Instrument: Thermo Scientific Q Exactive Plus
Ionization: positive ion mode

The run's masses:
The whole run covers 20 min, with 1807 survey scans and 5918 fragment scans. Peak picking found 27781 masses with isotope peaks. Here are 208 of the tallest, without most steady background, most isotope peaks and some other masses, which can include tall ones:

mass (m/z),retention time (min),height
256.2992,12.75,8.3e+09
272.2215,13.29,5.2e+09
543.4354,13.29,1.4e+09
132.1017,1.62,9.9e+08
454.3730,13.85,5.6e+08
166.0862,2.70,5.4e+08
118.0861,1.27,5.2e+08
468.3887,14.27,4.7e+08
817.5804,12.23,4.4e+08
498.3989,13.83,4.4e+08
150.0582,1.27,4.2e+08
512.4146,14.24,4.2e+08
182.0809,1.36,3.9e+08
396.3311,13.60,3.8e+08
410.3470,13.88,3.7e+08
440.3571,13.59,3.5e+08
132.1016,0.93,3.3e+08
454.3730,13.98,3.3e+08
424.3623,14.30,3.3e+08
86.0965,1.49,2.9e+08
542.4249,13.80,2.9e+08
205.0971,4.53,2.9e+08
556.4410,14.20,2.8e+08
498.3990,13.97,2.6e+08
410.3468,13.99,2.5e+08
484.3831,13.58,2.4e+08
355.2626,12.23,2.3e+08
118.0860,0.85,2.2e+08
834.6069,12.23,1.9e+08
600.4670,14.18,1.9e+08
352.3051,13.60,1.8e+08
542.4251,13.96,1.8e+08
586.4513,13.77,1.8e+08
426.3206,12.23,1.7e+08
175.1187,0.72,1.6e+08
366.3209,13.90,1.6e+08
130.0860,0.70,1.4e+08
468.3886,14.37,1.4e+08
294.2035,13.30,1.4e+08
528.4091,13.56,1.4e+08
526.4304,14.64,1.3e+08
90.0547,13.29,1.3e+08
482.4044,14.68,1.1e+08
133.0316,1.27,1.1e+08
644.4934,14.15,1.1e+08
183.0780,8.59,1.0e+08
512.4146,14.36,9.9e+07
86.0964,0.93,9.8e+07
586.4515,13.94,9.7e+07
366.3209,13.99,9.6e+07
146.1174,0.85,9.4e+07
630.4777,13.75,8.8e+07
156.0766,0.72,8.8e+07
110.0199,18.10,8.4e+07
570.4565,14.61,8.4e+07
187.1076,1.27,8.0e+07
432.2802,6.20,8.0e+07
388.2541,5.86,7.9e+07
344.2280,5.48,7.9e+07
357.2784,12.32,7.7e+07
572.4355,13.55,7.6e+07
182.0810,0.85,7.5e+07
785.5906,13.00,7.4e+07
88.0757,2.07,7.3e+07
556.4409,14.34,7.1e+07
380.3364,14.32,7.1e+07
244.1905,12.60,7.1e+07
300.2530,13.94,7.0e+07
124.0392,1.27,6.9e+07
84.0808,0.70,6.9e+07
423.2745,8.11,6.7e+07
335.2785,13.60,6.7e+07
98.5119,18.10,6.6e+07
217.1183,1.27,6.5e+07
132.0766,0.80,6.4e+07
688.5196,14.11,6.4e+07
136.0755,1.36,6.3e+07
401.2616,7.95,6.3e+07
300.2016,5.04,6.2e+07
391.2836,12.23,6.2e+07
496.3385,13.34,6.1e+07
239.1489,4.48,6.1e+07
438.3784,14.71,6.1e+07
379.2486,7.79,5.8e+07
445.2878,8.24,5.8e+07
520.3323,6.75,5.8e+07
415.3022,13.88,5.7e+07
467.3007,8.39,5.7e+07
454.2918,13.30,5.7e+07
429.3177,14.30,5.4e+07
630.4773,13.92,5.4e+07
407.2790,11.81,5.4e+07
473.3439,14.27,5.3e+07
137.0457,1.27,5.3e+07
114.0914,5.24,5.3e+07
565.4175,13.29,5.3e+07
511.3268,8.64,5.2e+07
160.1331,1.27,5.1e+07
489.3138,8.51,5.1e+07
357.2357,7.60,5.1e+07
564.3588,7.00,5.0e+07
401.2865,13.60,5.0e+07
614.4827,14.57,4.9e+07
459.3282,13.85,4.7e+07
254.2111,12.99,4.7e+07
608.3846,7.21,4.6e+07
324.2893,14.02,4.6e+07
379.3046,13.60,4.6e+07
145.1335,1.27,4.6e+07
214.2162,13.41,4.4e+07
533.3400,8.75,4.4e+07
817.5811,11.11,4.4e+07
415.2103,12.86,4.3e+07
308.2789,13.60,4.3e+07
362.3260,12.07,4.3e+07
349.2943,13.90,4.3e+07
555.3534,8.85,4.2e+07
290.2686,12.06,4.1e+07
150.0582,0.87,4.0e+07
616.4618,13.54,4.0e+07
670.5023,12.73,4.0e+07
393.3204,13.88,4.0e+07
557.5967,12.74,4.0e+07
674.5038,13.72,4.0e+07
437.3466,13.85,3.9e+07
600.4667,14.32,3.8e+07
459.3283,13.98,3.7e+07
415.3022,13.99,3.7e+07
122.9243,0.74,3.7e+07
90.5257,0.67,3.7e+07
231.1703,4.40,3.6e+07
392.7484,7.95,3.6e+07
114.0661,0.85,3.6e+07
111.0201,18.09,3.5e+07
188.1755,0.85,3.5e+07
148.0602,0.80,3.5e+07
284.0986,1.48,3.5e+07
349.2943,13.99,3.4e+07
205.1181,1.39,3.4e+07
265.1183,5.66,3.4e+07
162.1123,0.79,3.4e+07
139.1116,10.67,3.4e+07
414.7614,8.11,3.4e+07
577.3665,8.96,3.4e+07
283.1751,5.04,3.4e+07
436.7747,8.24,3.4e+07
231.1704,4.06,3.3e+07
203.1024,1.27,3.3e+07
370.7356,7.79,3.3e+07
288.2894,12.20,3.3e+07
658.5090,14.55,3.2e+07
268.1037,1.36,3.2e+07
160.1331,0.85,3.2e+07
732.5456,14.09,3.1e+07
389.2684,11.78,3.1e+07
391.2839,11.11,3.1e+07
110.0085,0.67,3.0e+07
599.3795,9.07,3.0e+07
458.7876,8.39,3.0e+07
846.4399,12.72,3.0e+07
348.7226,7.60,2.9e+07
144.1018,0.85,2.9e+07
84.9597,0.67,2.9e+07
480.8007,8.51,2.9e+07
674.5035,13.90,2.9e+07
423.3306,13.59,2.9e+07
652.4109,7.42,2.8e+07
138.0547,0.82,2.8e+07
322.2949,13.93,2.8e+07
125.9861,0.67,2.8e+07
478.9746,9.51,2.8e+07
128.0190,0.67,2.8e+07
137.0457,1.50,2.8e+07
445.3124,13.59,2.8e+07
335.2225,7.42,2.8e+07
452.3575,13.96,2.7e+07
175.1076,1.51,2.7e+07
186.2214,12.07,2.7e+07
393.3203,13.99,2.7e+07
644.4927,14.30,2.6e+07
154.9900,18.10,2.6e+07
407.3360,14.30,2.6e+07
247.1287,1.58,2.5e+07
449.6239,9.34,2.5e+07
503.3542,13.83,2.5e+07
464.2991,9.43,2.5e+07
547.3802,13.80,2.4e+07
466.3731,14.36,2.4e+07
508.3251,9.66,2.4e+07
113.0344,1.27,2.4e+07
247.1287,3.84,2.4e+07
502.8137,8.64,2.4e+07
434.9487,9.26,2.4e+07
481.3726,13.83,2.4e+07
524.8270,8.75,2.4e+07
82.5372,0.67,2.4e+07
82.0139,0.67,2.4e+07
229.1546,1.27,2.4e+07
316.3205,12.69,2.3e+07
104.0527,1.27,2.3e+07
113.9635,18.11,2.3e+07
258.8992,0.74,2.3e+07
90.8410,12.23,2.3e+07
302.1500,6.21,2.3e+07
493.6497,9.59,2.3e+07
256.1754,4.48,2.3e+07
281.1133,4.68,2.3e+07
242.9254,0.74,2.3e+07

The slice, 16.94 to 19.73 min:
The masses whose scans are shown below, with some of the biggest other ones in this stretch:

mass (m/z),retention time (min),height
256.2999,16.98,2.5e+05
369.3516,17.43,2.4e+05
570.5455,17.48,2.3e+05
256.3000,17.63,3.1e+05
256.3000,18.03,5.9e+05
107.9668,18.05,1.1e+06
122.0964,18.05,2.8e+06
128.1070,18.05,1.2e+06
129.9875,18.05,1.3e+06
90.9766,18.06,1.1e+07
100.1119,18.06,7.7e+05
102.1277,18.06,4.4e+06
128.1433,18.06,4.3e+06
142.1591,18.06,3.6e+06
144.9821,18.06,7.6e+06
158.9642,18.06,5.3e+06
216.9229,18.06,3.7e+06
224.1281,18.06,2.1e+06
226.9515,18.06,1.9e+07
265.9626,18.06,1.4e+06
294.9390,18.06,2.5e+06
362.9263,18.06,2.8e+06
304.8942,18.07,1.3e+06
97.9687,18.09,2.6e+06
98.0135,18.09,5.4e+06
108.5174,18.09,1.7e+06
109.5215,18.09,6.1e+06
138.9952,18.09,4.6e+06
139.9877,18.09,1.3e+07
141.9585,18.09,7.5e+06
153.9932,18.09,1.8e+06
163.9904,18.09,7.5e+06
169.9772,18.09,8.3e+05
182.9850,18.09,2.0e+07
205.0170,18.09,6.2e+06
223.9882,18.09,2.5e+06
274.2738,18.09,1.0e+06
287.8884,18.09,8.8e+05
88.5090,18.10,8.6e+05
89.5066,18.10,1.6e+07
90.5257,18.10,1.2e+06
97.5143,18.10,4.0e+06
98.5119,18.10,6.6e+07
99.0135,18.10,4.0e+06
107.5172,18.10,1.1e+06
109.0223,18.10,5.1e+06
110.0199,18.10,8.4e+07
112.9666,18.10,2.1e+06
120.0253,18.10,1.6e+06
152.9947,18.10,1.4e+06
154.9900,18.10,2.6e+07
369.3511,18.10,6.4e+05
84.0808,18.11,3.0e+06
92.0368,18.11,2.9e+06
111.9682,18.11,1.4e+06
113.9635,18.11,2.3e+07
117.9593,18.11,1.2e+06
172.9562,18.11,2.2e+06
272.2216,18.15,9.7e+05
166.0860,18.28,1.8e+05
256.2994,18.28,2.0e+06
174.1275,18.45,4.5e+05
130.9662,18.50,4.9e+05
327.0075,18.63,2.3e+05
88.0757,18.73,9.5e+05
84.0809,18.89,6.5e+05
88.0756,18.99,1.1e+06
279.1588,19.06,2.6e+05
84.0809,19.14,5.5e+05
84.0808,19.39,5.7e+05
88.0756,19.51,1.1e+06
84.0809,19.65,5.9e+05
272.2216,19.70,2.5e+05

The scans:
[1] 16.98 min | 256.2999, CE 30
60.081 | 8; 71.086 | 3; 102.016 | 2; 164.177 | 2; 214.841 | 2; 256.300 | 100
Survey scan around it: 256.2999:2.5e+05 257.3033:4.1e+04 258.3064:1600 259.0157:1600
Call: Tentatively Trimethyltetradecylammonium, CCCCCCCCCCCCCC[N+](C)(C)C or a related isomer (C17H38N, [M]+).
Fragment ions: 60.081: C3H10N+ (loss of C14H28) | 71.086: C5H11+ (loss of C12H27N) | 256.300: C17H38N+ (precursor)
Candidates for C17H38N [M]+, with the chance of each: Trimethyltetradecylammonium, CCCCCCCCCCCCCC[N+](C)(C)C, p=48% | none of these, p=52%

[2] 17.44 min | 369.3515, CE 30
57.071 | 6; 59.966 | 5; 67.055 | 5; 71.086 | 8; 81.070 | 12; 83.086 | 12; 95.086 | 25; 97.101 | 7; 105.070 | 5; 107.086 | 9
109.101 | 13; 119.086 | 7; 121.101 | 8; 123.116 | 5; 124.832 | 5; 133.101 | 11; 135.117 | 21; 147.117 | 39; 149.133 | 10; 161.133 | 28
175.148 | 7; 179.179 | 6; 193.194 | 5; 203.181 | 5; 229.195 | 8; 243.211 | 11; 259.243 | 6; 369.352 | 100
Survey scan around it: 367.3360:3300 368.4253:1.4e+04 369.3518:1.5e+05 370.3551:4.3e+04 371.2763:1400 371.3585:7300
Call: The ion is C27H45+. Class: Steroids and steroid derivatives.
Fragment ions: 57.071: C4H9+ | 67.055: C5H7+ | 71.086: C5H11+ | 81.070: C6H9+ | 83.086: C6H11+ | 95.086: C7H11+ | 97.101: C7H13+ | 105.070: C8H9+ | 107.086: C8H11+ | 109.101: C8H13+ | 119.086: C9H11+ | 121.101: C9H13+ | 123.116: C9H15+ | 133.101: C10H13+ | 135.117: C10H15+ | 147.117: C11H15+ | 149.133: C11H17+ | 161.133: C12H17+ | 175.148: C13H19+ (loss of C14H26) | 179.179: C13H23+ (loss of C14H22) | 193.194: C14H25+ (loss of C13H20) | 229.195: C17H25+ (loss of C10H20) | 243.211: C18H27+ (loss of C9H18) | 259.243: C19H31+ (loss of C8H14) | 369.352: C27H45+ (precursor)

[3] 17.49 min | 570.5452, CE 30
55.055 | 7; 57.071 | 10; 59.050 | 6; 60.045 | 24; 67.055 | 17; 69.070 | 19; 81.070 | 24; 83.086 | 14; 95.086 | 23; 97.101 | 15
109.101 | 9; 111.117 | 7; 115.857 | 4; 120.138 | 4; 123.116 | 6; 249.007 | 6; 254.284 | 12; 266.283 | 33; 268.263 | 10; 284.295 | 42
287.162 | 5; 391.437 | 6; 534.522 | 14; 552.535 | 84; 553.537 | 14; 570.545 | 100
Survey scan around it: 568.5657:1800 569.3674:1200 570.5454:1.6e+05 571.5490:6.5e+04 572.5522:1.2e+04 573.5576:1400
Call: Ion C35H72NO4+, likely [M+H]+ of C35H71NO4; structure open. Class: Sphingolipids.
Fragment ions: 55.055: C4H7+ | 57.071: C4H9+ | 59.050: C3H7O+ | 60.045: C2H6NO+ | 67.055: C5H7+ | 69.070: C5H9+ | 81.070: C6H9+ | 83.086: C6H11+ | 95.086: C7H11+ | 97.101: C7H13+ | 109.101: C8H13+ | 111.117: C8H15+ | 254.284: C17H36N+ | 266.283: C18H36N+ | 268.263: C17H34NO+ | 284.295: C18H38NO+ | 534.522: C35H68NO2+ (loss of 2 H2O) | 552.535: C35H70NO3+ (loss of H2O) | 570.545: C35H72NO4+ (precursor)

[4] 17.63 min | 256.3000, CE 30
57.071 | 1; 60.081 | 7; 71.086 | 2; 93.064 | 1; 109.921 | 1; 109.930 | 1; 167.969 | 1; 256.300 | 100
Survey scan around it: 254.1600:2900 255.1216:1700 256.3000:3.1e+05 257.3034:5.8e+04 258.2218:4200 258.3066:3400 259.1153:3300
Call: Likely Trimethyltetradecylammonium, CCCCCCCCCCCCCC[N+](C)(C)C or a close isomer (C17H38N, [M]+).
Fragment ions: 57.071: C4H9+ (loss of C13H29N) | 60.081: C3H10N+ (loss of C14H28) | 71.086: C5H11+ (loss of C12H27N) | 256.300: C17H38N+ (precursor)
Candidates for C17H38N [M]+, with the chance of each: Trimethyltetradecylammonium, CCCCCCCCCCCCCC[N+](C)(C)C, p=45% | none of these, p=55%

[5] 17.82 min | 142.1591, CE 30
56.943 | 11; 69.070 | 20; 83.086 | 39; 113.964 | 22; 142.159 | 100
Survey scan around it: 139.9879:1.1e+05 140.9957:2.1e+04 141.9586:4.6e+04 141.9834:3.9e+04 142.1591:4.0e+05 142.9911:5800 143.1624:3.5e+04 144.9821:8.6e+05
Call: The ion is C9H20N+.
Fragment ions: 69.070: C5H9+ (loss of C4H11N) | 83.086: C6H11+ (loss of C3H9N) | 142.159: C9H20N+ (precursor)

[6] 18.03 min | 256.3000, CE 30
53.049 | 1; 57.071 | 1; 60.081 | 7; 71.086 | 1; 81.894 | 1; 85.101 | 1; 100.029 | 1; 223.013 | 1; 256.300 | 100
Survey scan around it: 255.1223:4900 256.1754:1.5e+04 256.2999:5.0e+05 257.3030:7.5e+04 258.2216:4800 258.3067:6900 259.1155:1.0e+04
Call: Likely Trimethyltetradecylammonium, CCCCCCCCCCCCCC[N+](C)(C)C or a close isomer (C17H38N, [M]+). Class: Organonitrogen compounds.
Fragment ions: 57.071: C4H9+ (loss of C13H29N) | 60.081: C3H10N+ (loss of C14H28) | 71.086: C5H11+ (loss of C12H27N) | 85.101: C6H13+ (loss of C11H25N) | 256.300: C17H38N+ (precursor)
Candidates for C17H38N [M]+, with the chance of each: Trimethyltetradecylammonium, CCCCCCCCCCCCCC[N+](C)(C)C, p=46% | none of these, p=54%

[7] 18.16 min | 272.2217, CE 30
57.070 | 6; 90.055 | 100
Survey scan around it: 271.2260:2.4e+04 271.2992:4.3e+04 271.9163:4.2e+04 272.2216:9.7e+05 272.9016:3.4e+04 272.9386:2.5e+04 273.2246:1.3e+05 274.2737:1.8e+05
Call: Likely 2-(dodecanoylamino)propanoic acid, CCCCCCCCCCCC(=O)NC(C)C(=O)O or a close isomer (C15H29NO3, [M+H]+).
Fragment ions: 57.070: C4H9+ | 90.055: C3H8NO2+ (loss of C12H22O)
Candidates for C15H29NO3 [M+H]+, with the chance of each: 2-(dodecanoylamino)propanoic acid, CCCCCCCCCCCC(=O)NC(C)C(=O)O, p=20% | N-Dodecanoyl-N-methylglycine, CCCCCCCCCCCC(=O)N(C)CC(=O)O, p=17% | none of these, p=63%

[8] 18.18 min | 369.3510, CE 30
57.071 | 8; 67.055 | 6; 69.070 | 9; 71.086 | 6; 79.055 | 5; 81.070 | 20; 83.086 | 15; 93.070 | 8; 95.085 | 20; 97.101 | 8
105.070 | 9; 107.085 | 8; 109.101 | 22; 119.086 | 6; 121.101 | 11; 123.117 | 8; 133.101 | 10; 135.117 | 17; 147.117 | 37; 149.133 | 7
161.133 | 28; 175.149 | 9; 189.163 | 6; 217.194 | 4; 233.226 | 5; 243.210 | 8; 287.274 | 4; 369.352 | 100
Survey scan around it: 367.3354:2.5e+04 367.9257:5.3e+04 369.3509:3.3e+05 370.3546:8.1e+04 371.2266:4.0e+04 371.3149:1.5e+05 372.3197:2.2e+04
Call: The ion is C27H45+.
Fragment ions: 57.071: C4H9+ | 67.055: C5H7+ | 69.070: C5H9+ | 71.086: C5H11+ | 79.055: C6H7+ | 81.070: C6H9+ | 83.086: C6H11+ | 93.070: C7H9+ | 95.085: C7H11+ | 97.101: C7H13+ | 105.070: C8H9+ | 107.085: C8H11+ | 109.101: C8H13+ | 119.086: C9H11+ | 121.101: C9H13+ | 123.117: C9H15+ | 133.101: C10H13+ | 135.117: C10H15+ | 147.117: C11H15+ | 149.133: C11H17+ | 161.133: C12H17+ | 175.149: C13H19+ (loss of C14H26) | 189.163: C14H21+ (loss of C13H24) | 217.194: C16H25+ (loss of C11H20) | 233.226: C17H29+ (loss of C10H16) | 243.210: C18H27+ (loss of C9H18) | 287.274: C21H35+ (loss of C6H10) | 369.352: C27H45+ (precursor)

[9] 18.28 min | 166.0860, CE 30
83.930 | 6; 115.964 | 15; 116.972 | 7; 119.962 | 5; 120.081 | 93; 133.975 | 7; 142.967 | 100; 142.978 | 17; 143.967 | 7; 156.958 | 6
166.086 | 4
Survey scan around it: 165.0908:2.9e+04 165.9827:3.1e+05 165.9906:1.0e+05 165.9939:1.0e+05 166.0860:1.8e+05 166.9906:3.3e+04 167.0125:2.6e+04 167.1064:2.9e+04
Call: Ion C9H12NO2+, likely [M+H]+ of C9H11NO2; structure open. Some main peaks are unassigned, so the spectrum may be mixed. The spectrum may be mixed.

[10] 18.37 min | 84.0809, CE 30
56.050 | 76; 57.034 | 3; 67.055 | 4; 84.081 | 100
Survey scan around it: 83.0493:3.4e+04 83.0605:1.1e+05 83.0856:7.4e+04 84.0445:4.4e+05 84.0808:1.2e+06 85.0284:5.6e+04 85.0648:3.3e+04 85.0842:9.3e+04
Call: The ion is C5H10N+.
Fragment ions: 56.050: C3H6N+ (loss of C2H4) | 67.055: C5H7+ (loss of NH3) | 84.081: C5H10N+ (precursor)

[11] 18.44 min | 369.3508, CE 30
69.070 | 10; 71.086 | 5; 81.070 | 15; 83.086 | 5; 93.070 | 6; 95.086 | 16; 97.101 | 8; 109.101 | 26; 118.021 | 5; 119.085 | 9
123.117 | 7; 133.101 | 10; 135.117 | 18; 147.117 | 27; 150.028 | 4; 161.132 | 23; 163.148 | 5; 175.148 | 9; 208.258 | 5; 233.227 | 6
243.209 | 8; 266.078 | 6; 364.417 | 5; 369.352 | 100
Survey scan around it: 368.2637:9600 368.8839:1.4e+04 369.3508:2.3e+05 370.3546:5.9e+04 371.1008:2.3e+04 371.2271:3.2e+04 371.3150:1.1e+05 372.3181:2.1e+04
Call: The ion is C27H45+.
Fragment ions: 69.070: C5H9+ | 71.086: C5H11+ | 81.070: C6H9+ | 83.086: C6H11+ | 93.070: C7H9+ | 95.086: C7H11+ | 97.101: C7H13+ | 109.101: C8H13+ | 119.085: C9H11+ | 123.117: C9H15+ | 133.101: C10H13+ | 135.117: C10H15+ | 147.117: C11H15+ | 161.132: C12H17+ | 163.148: C12H19+ | 175.148: C13H19+ (loss of C14H26) | 233.227: C17H29+ (loss of C10H16) | 369.352: C27H45+ (precursor)

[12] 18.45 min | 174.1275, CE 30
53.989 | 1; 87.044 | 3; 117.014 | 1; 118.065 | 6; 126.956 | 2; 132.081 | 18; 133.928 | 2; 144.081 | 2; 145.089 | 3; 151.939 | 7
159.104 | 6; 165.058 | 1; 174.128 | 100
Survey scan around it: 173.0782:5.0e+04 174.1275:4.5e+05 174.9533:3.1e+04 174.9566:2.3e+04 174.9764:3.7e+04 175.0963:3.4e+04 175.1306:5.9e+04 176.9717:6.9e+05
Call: The ion is C12H16N+.
Fragment ions: 118.065: C8H8N+ (loss of C4H8) | 132.081: C9H10N+ (loss of C3H6) | 144.081: C10H10N+ (loss of C2H6) | 145.089: C10H11N+• | 159.104: C11H13N+• | 174.128: C12H16N+ (precursor)
Candidates for C12H15N [M+H]+, with the chance of each: 2,2,4-Trimethyl-1,2-dihydroquinoline, CC1=CC(C)(C)Nc2ccccc21, p=47% | none of these, p=53%

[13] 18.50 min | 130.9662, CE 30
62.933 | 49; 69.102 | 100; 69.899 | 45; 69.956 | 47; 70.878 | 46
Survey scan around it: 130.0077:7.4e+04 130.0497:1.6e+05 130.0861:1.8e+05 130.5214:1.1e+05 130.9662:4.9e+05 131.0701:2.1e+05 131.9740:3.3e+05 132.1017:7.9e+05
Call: Reads as inorganic or metal-containing ion.

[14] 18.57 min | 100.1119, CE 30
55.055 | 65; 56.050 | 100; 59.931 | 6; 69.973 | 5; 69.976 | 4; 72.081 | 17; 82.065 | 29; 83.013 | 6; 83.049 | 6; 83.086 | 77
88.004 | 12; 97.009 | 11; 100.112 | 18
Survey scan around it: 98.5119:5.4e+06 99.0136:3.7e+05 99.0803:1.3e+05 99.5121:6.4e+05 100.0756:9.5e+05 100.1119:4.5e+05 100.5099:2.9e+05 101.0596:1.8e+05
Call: Ion C6H14N+, likely [M+H]+ of C6H13N; structure open.
Fragment ions: 55.055: C4H7+ (loss of C2H7N) | 56.050: C3H6N+ (loss of C3H8) | 72.081: C4H10N+ (loss of C2H4) | 83.086: C6H11+ (loss of NH3) | 100.112: C6H14N+ (precursor)
Candidates for C6H13N [M+H]+, with the chance of each: Cyclohexylamine, NC1CCCCC1, p=29% | none of these, p=71%

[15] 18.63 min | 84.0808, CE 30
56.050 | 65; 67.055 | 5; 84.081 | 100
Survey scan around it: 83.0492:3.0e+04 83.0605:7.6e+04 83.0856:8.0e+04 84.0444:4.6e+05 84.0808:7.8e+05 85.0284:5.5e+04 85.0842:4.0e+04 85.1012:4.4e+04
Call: The ion is C5H10N+. May be an in-source fragment.
Fragment ions: 56.050: C3H6N+ (loss of C2H4) | 67.055: C5H7+ (loss of NH3) | 84.081: C5H10N+ (precursor)

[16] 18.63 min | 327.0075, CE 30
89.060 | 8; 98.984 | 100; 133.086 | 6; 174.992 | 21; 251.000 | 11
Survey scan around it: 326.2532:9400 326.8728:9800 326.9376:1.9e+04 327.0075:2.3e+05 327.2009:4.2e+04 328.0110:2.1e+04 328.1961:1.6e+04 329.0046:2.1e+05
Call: Best ion formula, uncertain: C9H19Cl3O4P+.
Candidates for C9H18Cl3O4P [M+H]+, with the chance of each: Tris(2-chloropropyl) phosphate, CC(Cl)COP(=O)(OCC(C)Cl)OCC(C)Cl, p=19% | Tris(1-chloro-2-propyl)phosphate, CC(CCl)OP(=O)(OC(C)CCl)OC(C)CCl, p=17% | bis(1-chloropropan-2-yl) 2-chloropropyl phosphate, CC(Cl)COP(=O)(OC(C)CCl)OC(C)CCl, p=6% | 1-chloropropan-2-yl bis(2-chloropropyl) phosphate, CC(Cl)COP(=O)(OCC(C)Cl)OC(C)CCl, p=4% | Tris(3-chloropropyl) phosphate, O=P(OCCCCl)(OCCCCl)OCCCCl, p=4% | none of these, p=50%

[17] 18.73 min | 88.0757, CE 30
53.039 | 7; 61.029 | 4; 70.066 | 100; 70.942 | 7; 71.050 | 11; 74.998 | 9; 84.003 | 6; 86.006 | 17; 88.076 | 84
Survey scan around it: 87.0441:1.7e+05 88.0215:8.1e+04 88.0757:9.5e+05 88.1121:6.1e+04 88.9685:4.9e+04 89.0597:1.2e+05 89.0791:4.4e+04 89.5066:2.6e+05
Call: Ion C4H10NO+, likely [M+H]+ of C4H9NO; structure open.
Fragment ions: 53.039: C4H5+ (loss of H2O + NH3) | 70.066: C4H8N+ (loss of H2O) | 71.050: C4H7O+ (loss of NH3) | 88.076: C4H10NO+ (precursor)

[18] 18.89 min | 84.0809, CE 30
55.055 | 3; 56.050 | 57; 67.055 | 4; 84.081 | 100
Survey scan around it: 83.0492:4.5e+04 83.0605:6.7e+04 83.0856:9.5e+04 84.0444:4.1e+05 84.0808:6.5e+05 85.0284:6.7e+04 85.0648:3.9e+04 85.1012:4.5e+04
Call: The ion is C5H10N+.
Fragment ions: 55.055: C4H7+ (loss of CH3N) | 56.050: C3H6N+ (loss of C2H4) | 67.055: C5H7+ (loss of NH3) | 84.081: C5H10N+ (precursor)
Candidates, with the chance of each: Prolinol, OCC1CCCN1 as [M+H-H2O]+, p=14% | piperidin-3-ol, OC1CCCNC1 as [M+H-H2O]+, p=10% | Tetrahydropyridine, C1=CNCCC1 as [M+H]+, p=5% | none of these, p=71%

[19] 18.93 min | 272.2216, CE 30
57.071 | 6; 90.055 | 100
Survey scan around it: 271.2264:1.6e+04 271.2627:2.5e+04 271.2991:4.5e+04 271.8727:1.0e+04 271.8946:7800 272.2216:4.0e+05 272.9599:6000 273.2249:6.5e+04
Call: Likely 2-(dodecanoylamino)propanoic acid, CCCCCCCCCCCC(=O)NC(C)C(=O)O or a close isomer (C15H29NO3, [M+H]+).
Fragment ions: 57.071: C4H9+ | 90.055: C3H8NO2+ (loss of C12H22O)
Candidates for C15H29NO3 [M+H]+, with the chance of each: 2-(dodecanoylamino)propanoic acid, CCCCCCCCCCCC(=O)NC(C)C(=O)O, p=20% | N-Dodecanoyl-N-methylglycine, CCCCCCCCCCCC(=O)N(C)CC(=O)O, p=17% | none of these, p=63%

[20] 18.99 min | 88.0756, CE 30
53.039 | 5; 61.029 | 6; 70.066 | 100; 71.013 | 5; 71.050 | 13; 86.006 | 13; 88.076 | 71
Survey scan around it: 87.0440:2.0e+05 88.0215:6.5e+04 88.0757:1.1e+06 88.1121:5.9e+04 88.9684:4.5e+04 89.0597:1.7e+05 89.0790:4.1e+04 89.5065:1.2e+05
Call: Ion C4H10NO+, likely [M+H]+ of C4H9NO; structure open.
Fragment ions: 53.039: C4H5+ (loss of H2O + NH3) | 70.066: C4H8N+ (loss of H2O) | 71.050: C4H7O+ (loss of NH3) | 88.076: C4H10NO+ (precursor)

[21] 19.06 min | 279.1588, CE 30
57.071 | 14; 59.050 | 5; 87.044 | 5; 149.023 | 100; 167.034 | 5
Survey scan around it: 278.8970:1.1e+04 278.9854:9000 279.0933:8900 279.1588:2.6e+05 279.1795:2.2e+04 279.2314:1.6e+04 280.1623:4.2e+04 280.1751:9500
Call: The ion is C16H23O4+.
Fragment ions: 57.071: C4H9+ | 59.050: C3H7O+ | 87.044: C4H7O2+ (loss of C12H16O2) | 149.023: C8H5O3+ (loss of C8H18O) | 167.034: C8H7O4+ (loss of C8H16)

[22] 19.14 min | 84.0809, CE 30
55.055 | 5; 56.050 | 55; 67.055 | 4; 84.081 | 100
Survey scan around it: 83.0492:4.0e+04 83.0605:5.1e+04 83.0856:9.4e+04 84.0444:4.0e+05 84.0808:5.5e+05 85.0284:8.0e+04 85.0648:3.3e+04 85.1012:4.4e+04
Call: The ion is C5H10N+.
Fragment ions: 55.055: C4H7+ (loss of CH3N) | 56.050: C3H6N+ (loss of C2H4) | 67.055: C5H7+ (loss of NH3) | 84.081: C5H10N+ (precursor)
Candidates, with the chance of each: Prolinol, OCC1CCCN1 as [M+H-H2O]+, p=14% | piperidin-3-ol, OC1CCCNC1 as [M+H-H2O]+, p=10% | Tetrahydropyridine, C1=CNCCC1 as [M+H]+, p=5% | none of these, p=71%

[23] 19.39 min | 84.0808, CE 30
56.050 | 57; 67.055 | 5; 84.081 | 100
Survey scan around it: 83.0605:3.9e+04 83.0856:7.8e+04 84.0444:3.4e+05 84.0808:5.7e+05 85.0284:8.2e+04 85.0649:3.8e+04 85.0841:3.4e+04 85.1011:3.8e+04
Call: The ion is C5H10N+. May be an in-source fragment.
Fragment ions: 56.050: C3H6N+ (loss of C2H4) | 67.055: C5H7+ (loss of NH3) | 84.081: C5H10N+ (precursor)

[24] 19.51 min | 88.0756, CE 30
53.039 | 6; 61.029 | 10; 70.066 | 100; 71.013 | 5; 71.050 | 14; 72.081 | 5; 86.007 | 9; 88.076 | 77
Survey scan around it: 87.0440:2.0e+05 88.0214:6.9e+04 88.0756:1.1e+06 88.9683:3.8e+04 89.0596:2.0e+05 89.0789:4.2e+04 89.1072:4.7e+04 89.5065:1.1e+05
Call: Ion C4H10NO+, likely [M+H]+ of C4H9NO; structure open.
Fragment ions: 53.039: C4H5+ (loss of H2O + NH3) | 70.066: C4H8N+ (loss of H2O) | 71.050: C4H7O+ (loss of NH3) | 88.076: C4H10NO+ (precursor)

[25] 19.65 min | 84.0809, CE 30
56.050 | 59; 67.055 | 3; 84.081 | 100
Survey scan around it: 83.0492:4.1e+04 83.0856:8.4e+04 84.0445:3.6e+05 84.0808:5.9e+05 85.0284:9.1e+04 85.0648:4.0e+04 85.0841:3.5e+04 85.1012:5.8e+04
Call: The ion is C5H10N+. May be an in-source fragment.
Fragment ions: 56.050: C3H6N+ (loss of C2H4) | 67.055: C5H7+ (loss of NH3) | 84.081: C5H10N+ (precursor)

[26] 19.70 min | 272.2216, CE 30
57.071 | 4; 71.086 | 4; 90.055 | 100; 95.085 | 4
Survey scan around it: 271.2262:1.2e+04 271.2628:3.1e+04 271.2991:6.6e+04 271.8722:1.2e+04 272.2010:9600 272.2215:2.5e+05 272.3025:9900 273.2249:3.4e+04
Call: Tentatively 2-(dodecanoylamino)propanoic acid, CCCCCCCCCCCC(=O)NC(C)C(=O)O or a related isomer (C15H29NO3, [M+H]+). Class: Carboxylic acids and derivatives.
Fragment ions: 57.071: C4H9+ | 71.086: C5H11+ | 90.055: C3H8NO2+ (loss of C12H22O) | 95.085: C7H11+ (loss of C8H19NO3)

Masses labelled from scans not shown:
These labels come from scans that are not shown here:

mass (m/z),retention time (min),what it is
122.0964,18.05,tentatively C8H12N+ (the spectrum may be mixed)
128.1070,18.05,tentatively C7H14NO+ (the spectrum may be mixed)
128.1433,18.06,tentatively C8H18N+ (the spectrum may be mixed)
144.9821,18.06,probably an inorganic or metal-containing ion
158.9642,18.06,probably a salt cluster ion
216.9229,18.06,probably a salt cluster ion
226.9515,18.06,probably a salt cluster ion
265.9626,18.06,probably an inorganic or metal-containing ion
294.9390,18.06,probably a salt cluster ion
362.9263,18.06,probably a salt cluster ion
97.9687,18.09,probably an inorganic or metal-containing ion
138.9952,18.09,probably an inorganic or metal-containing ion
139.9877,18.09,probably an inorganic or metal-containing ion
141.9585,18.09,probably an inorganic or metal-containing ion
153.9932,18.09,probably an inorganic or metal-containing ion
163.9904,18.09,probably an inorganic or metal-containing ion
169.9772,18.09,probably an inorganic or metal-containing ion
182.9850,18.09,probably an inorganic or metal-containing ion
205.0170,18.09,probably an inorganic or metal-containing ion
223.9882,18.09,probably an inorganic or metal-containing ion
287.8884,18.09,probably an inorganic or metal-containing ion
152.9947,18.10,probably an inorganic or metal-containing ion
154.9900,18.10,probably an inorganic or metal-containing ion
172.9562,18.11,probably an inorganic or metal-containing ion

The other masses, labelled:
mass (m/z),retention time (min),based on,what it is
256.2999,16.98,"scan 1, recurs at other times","tentatively Trimethyltetradecylammonium or an isomer, C17H38N [M]+, usually a lab contaminant (perhaps background, or a peak's tail)"
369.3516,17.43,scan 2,C27H45+
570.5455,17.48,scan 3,probably C35H71NO4 [M+H]+
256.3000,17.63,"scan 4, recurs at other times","likely Trimethyltetradecylammonium or an isomer, C17H38N [M]+, usually a lab contaminant (perhaps background, or a peak's tail)"
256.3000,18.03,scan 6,"likely Trimethyltetradecylammonium or an isomer, C17H38N [M]+, usually a lab contaminant"
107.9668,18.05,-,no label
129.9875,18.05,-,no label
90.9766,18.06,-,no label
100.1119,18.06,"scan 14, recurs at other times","probably C6H13N [M+H]+ (perhaps background, or a peak's tail)"
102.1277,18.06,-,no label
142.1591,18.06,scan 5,C9H20N+
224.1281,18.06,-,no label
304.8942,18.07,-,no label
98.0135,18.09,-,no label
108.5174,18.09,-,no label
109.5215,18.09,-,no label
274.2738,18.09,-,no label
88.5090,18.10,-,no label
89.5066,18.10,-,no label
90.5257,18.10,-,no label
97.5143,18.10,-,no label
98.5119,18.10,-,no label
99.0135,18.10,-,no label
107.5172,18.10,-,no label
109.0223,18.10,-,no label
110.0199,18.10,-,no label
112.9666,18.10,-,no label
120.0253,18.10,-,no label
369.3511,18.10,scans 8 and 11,C27H45+
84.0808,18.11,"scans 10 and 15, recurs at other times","C5H10N+ (perhaps background, or a peak's tail)"
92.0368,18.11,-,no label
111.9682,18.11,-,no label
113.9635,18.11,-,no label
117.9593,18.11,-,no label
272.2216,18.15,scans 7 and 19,"likely 2-(dodecanoylamino)propanoic acid or an isomer, C15H29NO3 [M+H]+"
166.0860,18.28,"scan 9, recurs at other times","probably C9H11NO2 [M+H]+ (the spectrum may be mixed) (perhaps background, or a peak's tail)"
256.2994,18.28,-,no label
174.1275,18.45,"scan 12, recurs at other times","C12H16N+ (perhaps background, or a peak's tail)"
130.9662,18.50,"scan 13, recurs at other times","probably an inorganic or metal-containing ion (perhaps background, or a peak's tail)"
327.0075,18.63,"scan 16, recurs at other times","tentatively C9H19Cl3O4P+ (perhaps background, or a peak's tail)"
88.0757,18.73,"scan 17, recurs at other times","probably C4H9NO [M+H]+ (perhaps background, or a peak's tail)"
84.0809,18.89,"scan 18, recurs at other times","C5H10N+ (perhaps background, or a peak's tail)"
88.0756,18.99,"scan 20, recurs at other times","probably C4H9NO [M+H]+ (perhaps background, or a peak's tail)"
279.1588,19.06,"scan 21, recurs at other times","C16H23O4+ (perhaps background, or a peak's tail)"
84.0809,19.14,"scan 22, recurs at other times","C5H10N+ (perhaps background, or a peak's tail)"
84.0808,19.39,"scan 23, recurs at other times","C5H10N+ (perhaps background, or a peak's tail)"
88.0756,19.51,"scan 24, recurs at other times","probably C4H9NO [M+H]+ (perhaps background, or a peak's tail)"
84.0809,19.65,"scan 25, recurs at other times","C5H10N+ (perhaps background, or a peak's tail)"
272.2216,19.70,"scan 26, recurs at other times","tentatively 2-(dodecanoylamino)propanoic acid or an isomer, C15H29NO3 [M+H]+ (perhaps background, or a peak's tail)"